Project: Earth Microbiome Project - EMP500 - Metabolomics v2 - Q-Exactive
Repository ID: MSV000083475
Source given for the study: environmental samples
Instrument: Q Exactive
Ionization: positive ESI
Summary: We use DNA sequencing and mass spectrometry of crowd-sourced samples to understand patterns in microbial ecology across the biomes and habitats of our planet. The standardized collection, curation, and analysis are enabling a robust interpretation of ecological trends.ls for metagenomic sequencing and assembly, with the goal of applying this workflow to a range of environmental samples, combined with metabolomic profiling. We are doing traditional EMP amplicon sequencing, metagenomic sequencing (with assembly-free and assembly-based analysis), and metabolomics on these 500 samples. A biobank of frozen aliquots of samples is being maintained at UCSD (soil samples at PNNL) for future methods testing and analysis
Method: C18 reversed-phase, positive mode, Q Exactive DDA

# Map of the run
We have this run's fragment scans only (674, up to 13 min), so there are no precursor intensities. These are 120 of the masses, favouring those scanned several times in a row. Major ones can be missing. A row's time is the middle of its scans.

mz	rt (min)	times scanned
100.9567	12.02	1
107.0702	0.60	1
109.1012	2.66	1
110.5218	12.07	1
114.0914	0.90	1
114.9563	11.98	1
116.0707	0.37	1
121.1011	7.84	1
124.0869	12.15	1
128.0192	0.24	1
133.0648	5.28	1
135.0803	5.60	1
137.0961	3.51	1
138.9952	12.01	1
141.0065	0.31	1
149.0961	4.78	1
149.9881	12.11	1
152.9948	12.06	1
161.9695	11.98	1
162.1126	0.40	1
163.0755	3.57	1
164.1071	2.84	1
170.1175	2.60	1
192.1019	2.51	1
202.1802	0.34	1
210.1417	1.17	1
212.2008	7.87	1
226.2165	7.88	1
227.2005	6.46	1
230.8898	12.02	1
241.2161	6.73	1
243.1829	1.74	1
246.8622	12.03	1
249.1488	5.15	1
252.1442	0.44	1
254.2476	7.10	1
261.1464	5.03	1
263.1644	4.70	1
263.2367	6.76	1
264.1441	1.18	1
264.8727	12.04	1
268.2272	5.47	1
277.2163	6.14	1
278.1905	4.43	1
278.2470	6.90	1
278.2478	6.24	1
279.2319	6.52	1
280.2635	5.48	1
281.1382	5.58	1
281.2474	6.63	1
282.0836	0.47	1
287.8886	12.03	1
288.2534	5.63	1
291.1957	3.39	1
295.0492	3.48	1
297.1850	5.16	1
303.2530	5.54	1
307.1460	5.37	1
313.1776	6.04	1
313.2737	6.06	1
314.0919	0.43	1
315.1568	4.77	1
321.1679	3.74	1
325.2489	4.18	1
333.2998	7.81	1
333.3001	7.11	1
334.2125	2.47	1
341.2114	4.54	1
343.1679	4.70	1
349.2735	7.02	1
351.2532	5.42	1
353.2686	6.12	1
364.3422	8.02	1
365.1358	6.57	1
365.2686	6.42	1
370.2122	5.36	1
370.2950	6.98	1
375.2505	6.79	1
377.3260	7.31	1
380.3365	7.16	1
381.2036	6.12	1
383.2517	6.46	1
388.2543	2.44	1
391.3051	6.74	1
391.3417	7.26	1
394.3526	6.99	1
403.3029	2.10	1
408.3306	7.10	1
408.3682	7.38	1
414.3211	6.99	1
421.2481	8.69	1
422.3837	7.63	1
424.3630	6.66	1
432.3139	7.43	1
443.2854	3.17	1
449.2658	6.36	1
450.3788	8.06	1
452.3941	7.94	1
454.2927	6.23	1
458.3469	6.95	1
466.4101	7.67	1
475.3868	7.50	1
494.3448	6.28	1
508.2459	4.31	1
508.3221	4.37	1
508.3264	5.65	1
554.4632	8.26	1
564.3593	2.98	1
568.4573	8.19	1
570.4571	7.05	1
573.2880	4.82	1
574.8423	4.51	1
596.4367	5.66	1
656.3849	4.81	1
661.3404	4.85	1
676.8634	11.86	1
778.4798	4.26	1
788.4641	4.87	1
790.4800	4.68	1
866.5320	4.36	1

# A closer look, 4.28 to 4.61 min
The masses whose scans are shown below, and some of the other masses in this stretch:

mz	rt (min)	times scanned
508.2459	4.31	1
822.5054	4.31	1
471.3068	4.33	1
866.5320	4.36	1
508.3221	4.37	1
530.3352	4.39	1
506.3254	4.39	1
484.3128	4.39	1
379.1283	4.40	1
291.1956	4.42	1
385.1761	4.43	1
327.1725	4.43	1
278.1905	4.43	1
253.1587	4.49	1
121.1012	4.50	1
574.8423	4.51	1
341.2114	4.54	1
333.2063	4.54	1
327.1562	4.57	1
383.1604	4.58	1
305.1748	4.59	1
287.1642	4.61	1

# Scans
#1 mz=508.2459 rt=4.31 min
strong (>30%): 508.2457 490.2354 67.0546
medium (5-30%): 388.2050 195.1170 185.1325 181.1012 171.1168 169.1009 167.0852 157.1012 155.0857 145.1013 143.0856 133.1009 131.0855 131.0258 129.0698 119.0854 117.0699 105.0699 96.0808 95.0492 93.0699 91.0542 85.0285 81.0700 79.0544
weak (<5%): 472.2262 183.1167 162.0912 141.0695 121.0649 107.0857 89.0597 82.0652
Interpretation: Neutral losses: H2O to 490.2354. Small ions: 171.1168 C13H15+, 169.1009 C13H13+, 157.1012 C12H13+, 155.0857 C12H11+, 145.1013 C11H13+, 143.0856 C11H11+, 133.1009 C10H13+, 131.0855 C10H11+, 129.0698 C10H9+, 119.0854 C9H11+, 117.0699 C9H9+, 105.0699 C8H9+, 96.0808 C6H10N+, 95.0492 C6H7O+, 93.0699 C7H9+, 91.0542 C7H7+, 85.0285 C4H5O2+, 81.0700 C6H9+, 79.0544 C6H7+, 67.0546 C5H7+. Ranked ion formulas (unconfirmed): C31H35NNaO4+ 0.32; C27H39ClNO6+ 0.10. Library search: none.

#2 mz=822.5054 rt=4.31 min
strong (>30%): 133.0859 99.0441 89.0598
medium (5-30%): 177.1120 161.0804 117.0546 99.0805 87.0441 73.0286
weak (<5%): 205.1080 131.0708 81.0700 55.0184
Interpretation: C37H76NO18+; most likely C37H72O18 as [M+NH4]+. No structure assigned. (p = 0.90).
Peak assignments: 73.0286: C3H5O2+; 87.0441: C4H7O2+; 89.0598: C4H9O2+; 99.0441: C5H7O2+; 99.0805: C6H11O+; 117.0546: C5H9O3+; 133.0859: C6H13O3+; 161.0804: C7H13O4+; 177.1120: C8H17O4+

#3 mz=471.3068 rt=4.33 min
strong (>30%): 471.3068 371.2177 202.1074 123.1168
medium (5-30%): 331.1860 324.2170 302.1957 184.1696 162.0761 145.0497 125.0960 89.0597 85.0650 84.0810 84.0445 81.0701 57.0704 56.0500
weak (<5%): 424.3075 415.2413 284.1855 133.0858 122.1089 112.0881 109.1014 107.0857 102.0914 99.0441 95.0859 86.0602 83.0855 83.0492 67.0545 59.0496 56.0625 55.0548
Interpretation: Ion formula probably C24H43N2O7+. (p = 0.78).
Peak assignments: 55.0548: C4H7+; 56.0500: C3H6N+; 57.0704: C4H9+; 67.0545: C5H7+; 81.0701: C6H9+; 83.0855: C6H11+; 84.0445: C4H6NO+; 84.0810: C5H10N+; 85.0650: C5H9O+; 86.0602: C4H8NO+; 95.0859: C7H11+; 99.0441: C5H7O2+; 102.0914: C5H12NO+; 107.0857: C8H11+; 123.1168: C9H15+; 125.0960: C8H13O+; 145.0497: C6H9O4+; 162.0761: C6H12NO4+; 184.1696: C11H22NO+; 202.1074: C9H16NO4+; 284.1855: C15H26NO4+; 302.1957: C15H28NO5+; 324.2170: C18H30NO4+; 331.1860: C15H27N2O6+; 371.2177: C18H31N2O6+; 471.3068: C24H43N2O7+ (precursor)

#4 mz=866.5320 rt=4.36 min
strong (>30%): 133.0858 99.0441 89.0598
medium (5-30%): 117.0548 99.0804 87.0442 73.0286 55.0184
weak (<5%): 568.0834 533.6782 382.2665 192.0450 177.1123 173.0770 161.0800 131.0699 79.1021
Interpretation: C39H80NO19+; most likely C39H76O19 as [M+NH4]+. No structure assigned. (p = 0.83).
Peak assignments: 55.0184: C3H3O+; 73.0286: C3H5O2+; 87.0442: C4H7O2+; 89.0598: C4H9O2+; 99.0441: C5H7O2+; 99.0804: C6H11O+; 117.0548: C5H9O3+; 131.0699: C6H11O3+; 133.0858: C6H13O3+; 161.0800: C7H13O4+; 177.1123: C8H17O4+

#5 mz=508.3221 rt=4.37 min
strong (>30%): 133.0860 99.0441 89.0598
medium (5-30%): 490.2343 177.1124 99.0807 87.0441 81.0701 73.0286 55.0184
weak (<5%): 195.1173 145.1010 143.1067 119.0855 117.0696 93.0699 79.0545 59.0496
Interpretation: Small ions: 133.0860 C6H13O3+, 99.0807 C6H11O+, 99.0441 C5H7O2+, 89.0598 C4H9O2+, 87.0441 C4H7O2+, 81.0701 C6H9+, 73.0286 C3H5O2+. Ranked ion formulas (unconfirmed): C25H51NO5PS+ 0.08. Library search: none.

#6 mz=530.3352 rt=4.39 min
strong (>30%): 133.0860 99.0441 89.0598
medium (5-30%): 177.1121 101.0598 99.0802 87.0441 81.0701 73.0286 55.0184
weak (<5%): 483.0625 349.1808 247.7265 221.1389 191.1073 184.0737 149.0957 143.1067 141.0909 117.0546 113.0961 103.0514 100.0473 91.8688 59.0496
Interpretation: Small ions: 133.0860 C6H13O3+, 101.0598 C5H9O2+, 99.0802 C6H11O+, 99.0441 C5H7O2+, 89.0598 C4H9O2+, 87.0441 C4H7O2+, 81.0701 C6H9+, 73.0286 C3H5O2+. No formula scored well. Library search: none.

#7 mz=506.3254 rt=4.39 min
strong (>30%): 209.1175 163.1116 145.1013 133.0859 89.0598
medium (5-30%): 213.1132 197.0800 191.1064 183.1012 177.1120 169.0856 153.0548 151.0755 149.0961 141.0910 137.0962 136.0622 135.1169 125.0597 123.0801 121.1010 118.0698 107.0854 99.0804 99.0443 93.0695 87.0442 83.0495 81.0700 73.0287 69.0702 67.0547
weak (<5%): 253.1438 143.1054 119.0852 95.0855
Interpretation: Ion formula probably C32H44NO4+. A better scan would help confirm this. (p = 0.64).
Peak assignments: 67.0547: C5H7+; 69.0702: C5H9+; 73.0287: C3H5O2+; 81.0700: C6H9+; 83.0495: C5H7O+; 87.0442: C4H7O2+; 93.0695: C7H9+; 95.0855: C7H11+; 99.0443: C5H7O2+; 99.0804: C6H11O+; 107.0854: C8H11+; 119.0852: C9H11+; 121.1010: C9H13+; 123.0801: C8H11O+; 125.0597: C7H9O2+; 135.1169: C10H15+; 137.0962: C9H13O+; 141.0910: C8H13O2+; 145.1013: C11H13+; 149.0961: C10H13O+; 151.0755: C9H11O2+; 153.0548: C8H9O3+; 163.1116: C11H15O+; 169.0856: C9H13O3+; 183.1012: C10H15O3+; 191.1064: C12H15O2+; 197.0800: C10H13O4+; 209.1175: C12H17O3+; 253.1438: C14H21O4+

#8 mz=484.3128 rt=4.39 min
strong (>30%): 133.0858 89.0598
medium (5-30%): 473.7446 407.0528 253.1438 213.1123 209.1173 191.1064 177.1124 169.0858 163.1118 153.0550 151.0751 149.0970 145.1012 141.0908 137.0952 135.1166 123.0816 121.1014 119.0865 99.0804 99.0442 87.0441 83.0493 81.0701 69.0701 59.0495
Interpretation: C22H46NO10+; most likely C22H42O10 as [M+NH4]+. No structure assigned. (p = 0.78).
Peak assignments: 59.0495: C3H7O+; 69.0701: C5H9+; 81.0701: C6H9+; 83.0493: C5H7O+; 87.0441: C4H7O2+; 89.0598: C4H9O2+; 99.0442: C5H7O2+; 99.0804: C6H11O+; 121.1014: C9H13+; 133.0858: C6H13O3+; 135.1166: C10H15+; 137.0952: C9H13O+; 141.0908: C8H13O2+; 145.1012: C11H13+; 149.0970: C10H13O+; 151.0751: C9H11O2+; 153.0550: C8H9O3+; 163.1118: C11H15O+; 169.0858: C9H13O3+; 177.1124: C8H17O4+; 191.1064: C12H15O2+; 209.1173: C12H17O3+; 213.1123: C11H17O4+; 253.1438: C14H21O4+

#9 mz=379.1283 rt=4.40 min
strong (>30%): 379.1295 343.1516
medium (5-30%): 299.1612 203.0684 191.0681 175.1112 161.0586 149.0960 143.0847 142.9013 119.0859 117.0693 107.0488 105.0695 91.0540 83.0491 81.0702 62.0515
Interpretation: Ion formula probably C18H25ClNaO5+. (p = 0.74).
Peak assignments: 81.0702: C6H9+; 83.0491: C5H7O+; 91.0540: C7H7+; 105.0695: C8H9+; 107.0488: C7H7O+; 117.0693: C9H9+; 119.0859: C9H11+; 143.0847: C11H11+; 149.0960: C10H13O+; 175.1112: C12H15O+; 191.0681: C9H12NaO3+; 203.0684: C10H12NaO3+; 299.1612: C17H24NaO3+ (CHClO2 lost); 343.1516: C18H24NaO5+ (HCl lost); 379.1295: C18H25ClNaO5+ (precursor)

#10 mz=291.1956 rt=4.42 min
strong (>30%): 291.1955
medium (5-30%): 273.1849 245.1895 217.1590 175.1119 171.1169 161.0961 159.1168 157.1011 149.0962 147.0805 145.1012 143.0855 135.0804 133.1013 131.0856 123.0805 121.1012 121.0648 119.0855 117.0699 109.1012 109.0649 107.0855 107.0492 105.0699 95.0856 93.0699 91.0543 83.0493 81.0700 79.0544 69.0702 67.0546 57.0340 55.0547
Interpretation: Level 3: related to FA 18:4;O, with -H2 (-2.0157 Da). (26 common, 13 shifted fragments) So [M+H]+ of C18H26O3. Likely change: two fewer hydrogens (one more ring or double bond). The link is tentative.
Peak assignments: 55.0547: C4H7+; 67.0546: C5H7+; 69.0702: C5H9+; 79.0544: C6H7+; 81.0700: C6H9+; 83.0493: C5H7O+; 91.0543: C7H7+; 93.0699: C7H9+; 95.0856: C7H11+; 105.0699: C8H9+; 107.0492: C7H7O+; 107.0855: C8H11+; 109.0649: C7H9O+; 109.1012: C8H13+; 117.0699: C9H9+; 119.0855: C9H11+; 121.0648: C8H9O+; 121.1012: C9H13+; 123.0805: C8H11O+; 131.0856: C10H11+; 133.1013: C10H13+; 135.0804: C9H11O+; 143.0855: C11H11+; 145.1012: C11H13+; 147.0805: C10H11O+; 149.0962: C10H13O+; 157.1011: C12H13+; 159.1168: C12H15+; 161.0961: C11H13O+; 171.1169: C13H15+; 175.1119: C12H15O+; 273.1849: C18H25O2+ (H2O lost); 291.1955: C18H27O3+ (precursor)

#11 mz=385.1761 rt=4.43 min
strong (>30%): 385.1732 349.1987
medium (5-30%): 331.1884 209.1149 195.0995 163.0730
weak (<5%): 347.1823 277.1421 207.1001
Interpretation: C18H31ClNaO5+; most likely C18H31ClO5 as [M+Na]+. No structure assigned. (p = 0.93).
Peak assignments: 163.0730: C8H12NaO2+; 195.0995: C9H16NaO3+; 209.1149: C10H18NaO3+; 349.1987: C18H30NaO5+ (HCl lost); 385.1732: C18H31ClNaO5+ (precursor)

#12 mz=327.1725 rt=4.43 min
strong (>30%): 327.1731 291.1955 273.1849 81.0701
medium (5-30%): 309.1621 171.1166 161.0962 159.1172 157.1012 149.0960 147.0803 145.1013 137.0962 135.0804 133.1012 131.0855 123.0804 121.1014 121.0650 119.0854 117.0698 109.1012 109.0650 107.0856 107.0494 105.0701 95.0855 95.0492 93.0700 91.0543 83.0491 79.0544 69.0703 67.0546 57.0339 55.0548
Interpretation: Neutral losses: H2O to 309.1621, HCl to 291.1955. Small ions: 171.1166 C13H15+, 159.1172 C12H15+, 157.1012 C12H13+, 149.0960 C10H13O+, 145.1013 C11H13+, 137.0962 C9H13O+, 135.0804 C9H11O+, 133.1012 C10H13+, 131.0855 C10H11+, 123.0804 C8H11O+, 121.1014 C9H13+, 121.0650 C8H9O+, 119.0854 C9H11+, 117.0698 C9H9+, 109.1012 C8H13+, 109.0650 C7H9O+, 107.0856 C8H11+, 107.0494 C7H7O+, 105.0701 C8H9+, 95.0855 C7H11+, 95.0492 C6H7O+, 93.0700 C7H9+, 91.0543 C7H7+, 83.0491 C5H7O+, 81.0701 C6H9+, 79.0544 C6H7+, 69.0703 C5H9+, 67.0546 C5H7+, 57.0339 C3H5O+. Ranked ion formulas (unconfirmed): C18H28ClO3+ 0.14. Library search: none.

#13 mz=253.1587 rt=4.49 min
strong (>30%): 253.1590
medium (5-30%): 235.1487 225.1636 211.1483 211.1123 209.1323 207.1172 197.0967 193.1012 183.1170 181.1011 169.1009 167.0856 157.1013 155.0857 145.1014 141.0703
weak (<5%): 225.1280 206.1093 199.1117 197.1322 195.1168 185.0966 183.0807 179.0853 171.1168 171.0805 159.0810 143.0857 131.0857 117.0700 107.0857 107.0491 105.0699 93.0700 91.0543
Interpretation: Ion formula C18H21O+; adduct and structure open. (p = 0.99).
Peak assignments: 91.0543: C7H7+; 93.0700: C7H9+; 105.0699: C8H9+; 107.0491: C7H7O+; 107.0857: C8H11+; 117.0700: C9H9+; 131.0857: C10H11+; 141.0703: C11H9+; 143.0857: C11H11+; 145.1014: C11H13+; 155.0857: C12H11+ (C6H10O lost); 157.1013: C12H13+ (C6H8O lost); 159.0810: C11H11O+ (C7H10 lost); 167.0856: C13H11+ (C5H10O lost); 169.1009: C13H13+ (C5H8O lost); 171.0805: C12H11O+ (C6H10 lost); 171.1168: C13H15+ (C5H6O lost); 179.0853: C14H11+ (C4H10O lost); 181.1011: C14H13+ (C4H8O lost); 183.0807: C13H11O+ (C5H10 lost); 183.1170: C14H15+ (C4H6O lost); 185.0966: C13H13O+ (C5H8 lost); 193.1012: C15H13+ (C3H8O lost); 195.1168: C15H15+ (C3H6O lost); 197.0967: C14H13O+ (C4H8 lost); 197.1322: C15H17+ (C3H4O lost); 199.1117: C14H15O+ (C4H6 lost); 206.1093: C16H14+•; 207.1172: C16H15+ (C2H6O lost); 209.1323: C16H17+ (C2H4O lost); 211.1123: C15H15O+ (C3H6 lost); 211.1483: C16H19+ (C2H2O lost); 225.1280: C16H17O+ (C2H4 lost); 225.1636: C17H21+ (CO lost); 235.1487: C18H19+ (H2O lost); 253.1590: C18H21O+ (precursor)

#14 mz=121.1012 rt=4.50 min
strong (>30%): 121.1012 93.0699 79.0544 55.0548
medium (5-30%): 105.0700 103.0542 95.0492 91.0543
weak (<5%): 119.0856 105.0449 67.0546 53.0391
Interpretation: Ion formula C9H13+; adduct and structure open. (p = 1.00).
Peak assignments: 55.0548: C4H7+ (C5H6 lost); 67.0546: C5H7+ (C4H6 lost); 79.0544: C6H7+ (C3H6 lost); 91.0543: C7H7+ (C2H6 lost); 93.0699: C7H9+ (C2H4 lost); 105.0700: C8H9+ (CH4 lost); 121.1012: C9H13+ (precursor)
Possible structures for C9H14O [M+H-H2O]+ (probability): cyclonona-2,6-dien-1-ol, OC1C=CCCC=CCC1, p=6%; nona-3,5,7-trien-2-ol, CC=CC=CC=CC(C)O, p=3%; not listed, p=91%

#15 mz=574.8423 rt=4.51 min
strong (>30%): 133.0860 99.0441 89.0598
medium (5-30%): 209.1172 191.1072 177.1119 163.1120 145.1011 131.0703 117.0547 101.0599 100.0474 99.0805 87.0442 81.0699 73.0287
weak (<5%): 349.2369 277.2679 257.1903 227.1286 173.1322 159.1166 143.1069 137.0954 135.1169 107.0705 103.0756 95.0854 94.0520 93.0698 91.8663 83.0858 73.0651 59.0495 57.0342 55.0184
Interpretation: Small ions: 163.1120 C11H15O+, 145.1011 C11H13+, 133.0860 C6H13O3+, 131.0703 C6H11O3+, 117.0547 C5H9O3+, 101.0599 C5H9O2+, 99.0805 C6H11O+, 99.0441 C5H7O2+, 89.0598 C4H9O2+, 87.0442 C4H7O2+, 81.0699 C6H9+, 73.0287 C3H5O2+. No formula scored well. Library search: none.

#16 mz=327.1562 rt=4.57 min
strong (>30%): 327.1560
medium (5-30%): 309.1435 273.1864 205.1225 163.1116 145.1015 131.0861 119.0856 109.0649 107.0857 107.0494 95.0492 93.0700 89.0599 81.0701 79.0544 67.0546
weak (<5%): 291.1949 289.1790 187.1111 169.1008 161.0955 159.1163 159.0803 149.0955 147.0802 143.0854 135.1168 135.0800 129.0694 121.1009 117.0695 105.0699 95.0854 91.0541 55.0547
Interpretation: Ion formula probably C18H24NaO4+. Another ion of the same compound would help confirm this. (p = 0.74).
Peak assignments: 55.0547: C4H7+; 67.0546: C5H7+; 79.0544: C6H7+; 81.0701: C6H9+; 91.0541: C7H7+; 93.0700: C7H9+; 95.0492: C6H7O+; 95.0854: C7H11+; 105.0699: C8H9+; 107.0494: C7H7O+; 107.0857: C8H11+; 109.0649: C7H9O+; 117.0695: C9H9+; 119.0856: C9H11+; 121.1009: C9H13+; 129.0694: C10H9+; 131.0861: C10H11+; 135.0800: C9H11O+; 135.1168: C10H15+; 143.0854: C11H11+; 145.1015: C11H13+; 147.0802: C10H11O+; 149.0955: C10H13O+; 159.0803: C11H11O+; 159.1163: C12H15+; 161.0955: C11H13O+; 163.1116: C11H15O+; 169.1008: C13H13+; 187.1111: C13H15O+; 205.1225: C13H17O2+; 327.1560: C18H24NaO4+ (precursor)

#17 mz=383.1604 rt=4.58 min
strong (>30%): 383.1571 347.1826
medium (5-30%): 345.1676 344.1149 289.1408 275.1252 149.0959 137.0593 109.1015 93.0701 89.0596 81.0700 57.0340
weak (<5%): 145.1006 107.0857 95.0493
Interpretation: Neutral losses: HCl to 347.1826. Small ions: 149.0959 C10H13O+, 109.1015 C8H13+, 93.0701 C7H9+, 89.0596 C4H9O2+, 81.0700 C6H9+, 57.0340 C3H5O+. No formula scored well. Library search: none.

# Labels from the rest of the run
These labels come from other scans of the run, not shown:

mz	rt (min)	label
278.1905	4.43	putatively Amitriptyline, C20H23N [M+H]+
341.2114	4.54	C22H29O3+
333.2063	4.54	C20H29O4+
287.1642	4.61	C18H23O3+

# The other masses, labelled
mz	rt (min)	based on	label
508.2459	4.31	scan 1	unknown
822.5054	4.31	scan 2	probably C37H72O18 [M+NH4]+, in a PEG-type series, so probably a contaminant
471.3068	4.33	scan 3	tentatively C24H43N2O7+
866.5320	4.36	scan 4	probably C39H76O19 [M+NH4]+, in a PEG-type series, so probably a contaminant
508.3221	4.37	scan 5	unknown
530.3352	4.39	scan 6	unknown
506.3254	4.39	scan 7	tentatively C32H44NO4+
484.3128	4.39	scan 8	probably C22H42O10 [M+NH4]+
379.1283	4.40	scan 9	tentatively C18H25ClNaO5+
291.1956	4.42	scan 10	probably C18H26O3 [M+H]+
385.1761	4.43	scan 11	probably C18H31ClO5 [M+Na]+
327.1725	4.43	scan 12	unknown
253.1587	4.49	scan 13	C18H21O+
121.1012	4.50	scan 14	C9H13+
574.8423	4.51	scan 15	unknown
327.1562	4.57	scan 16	tentatively C18H24NaO4+
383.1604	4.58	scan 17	unknown
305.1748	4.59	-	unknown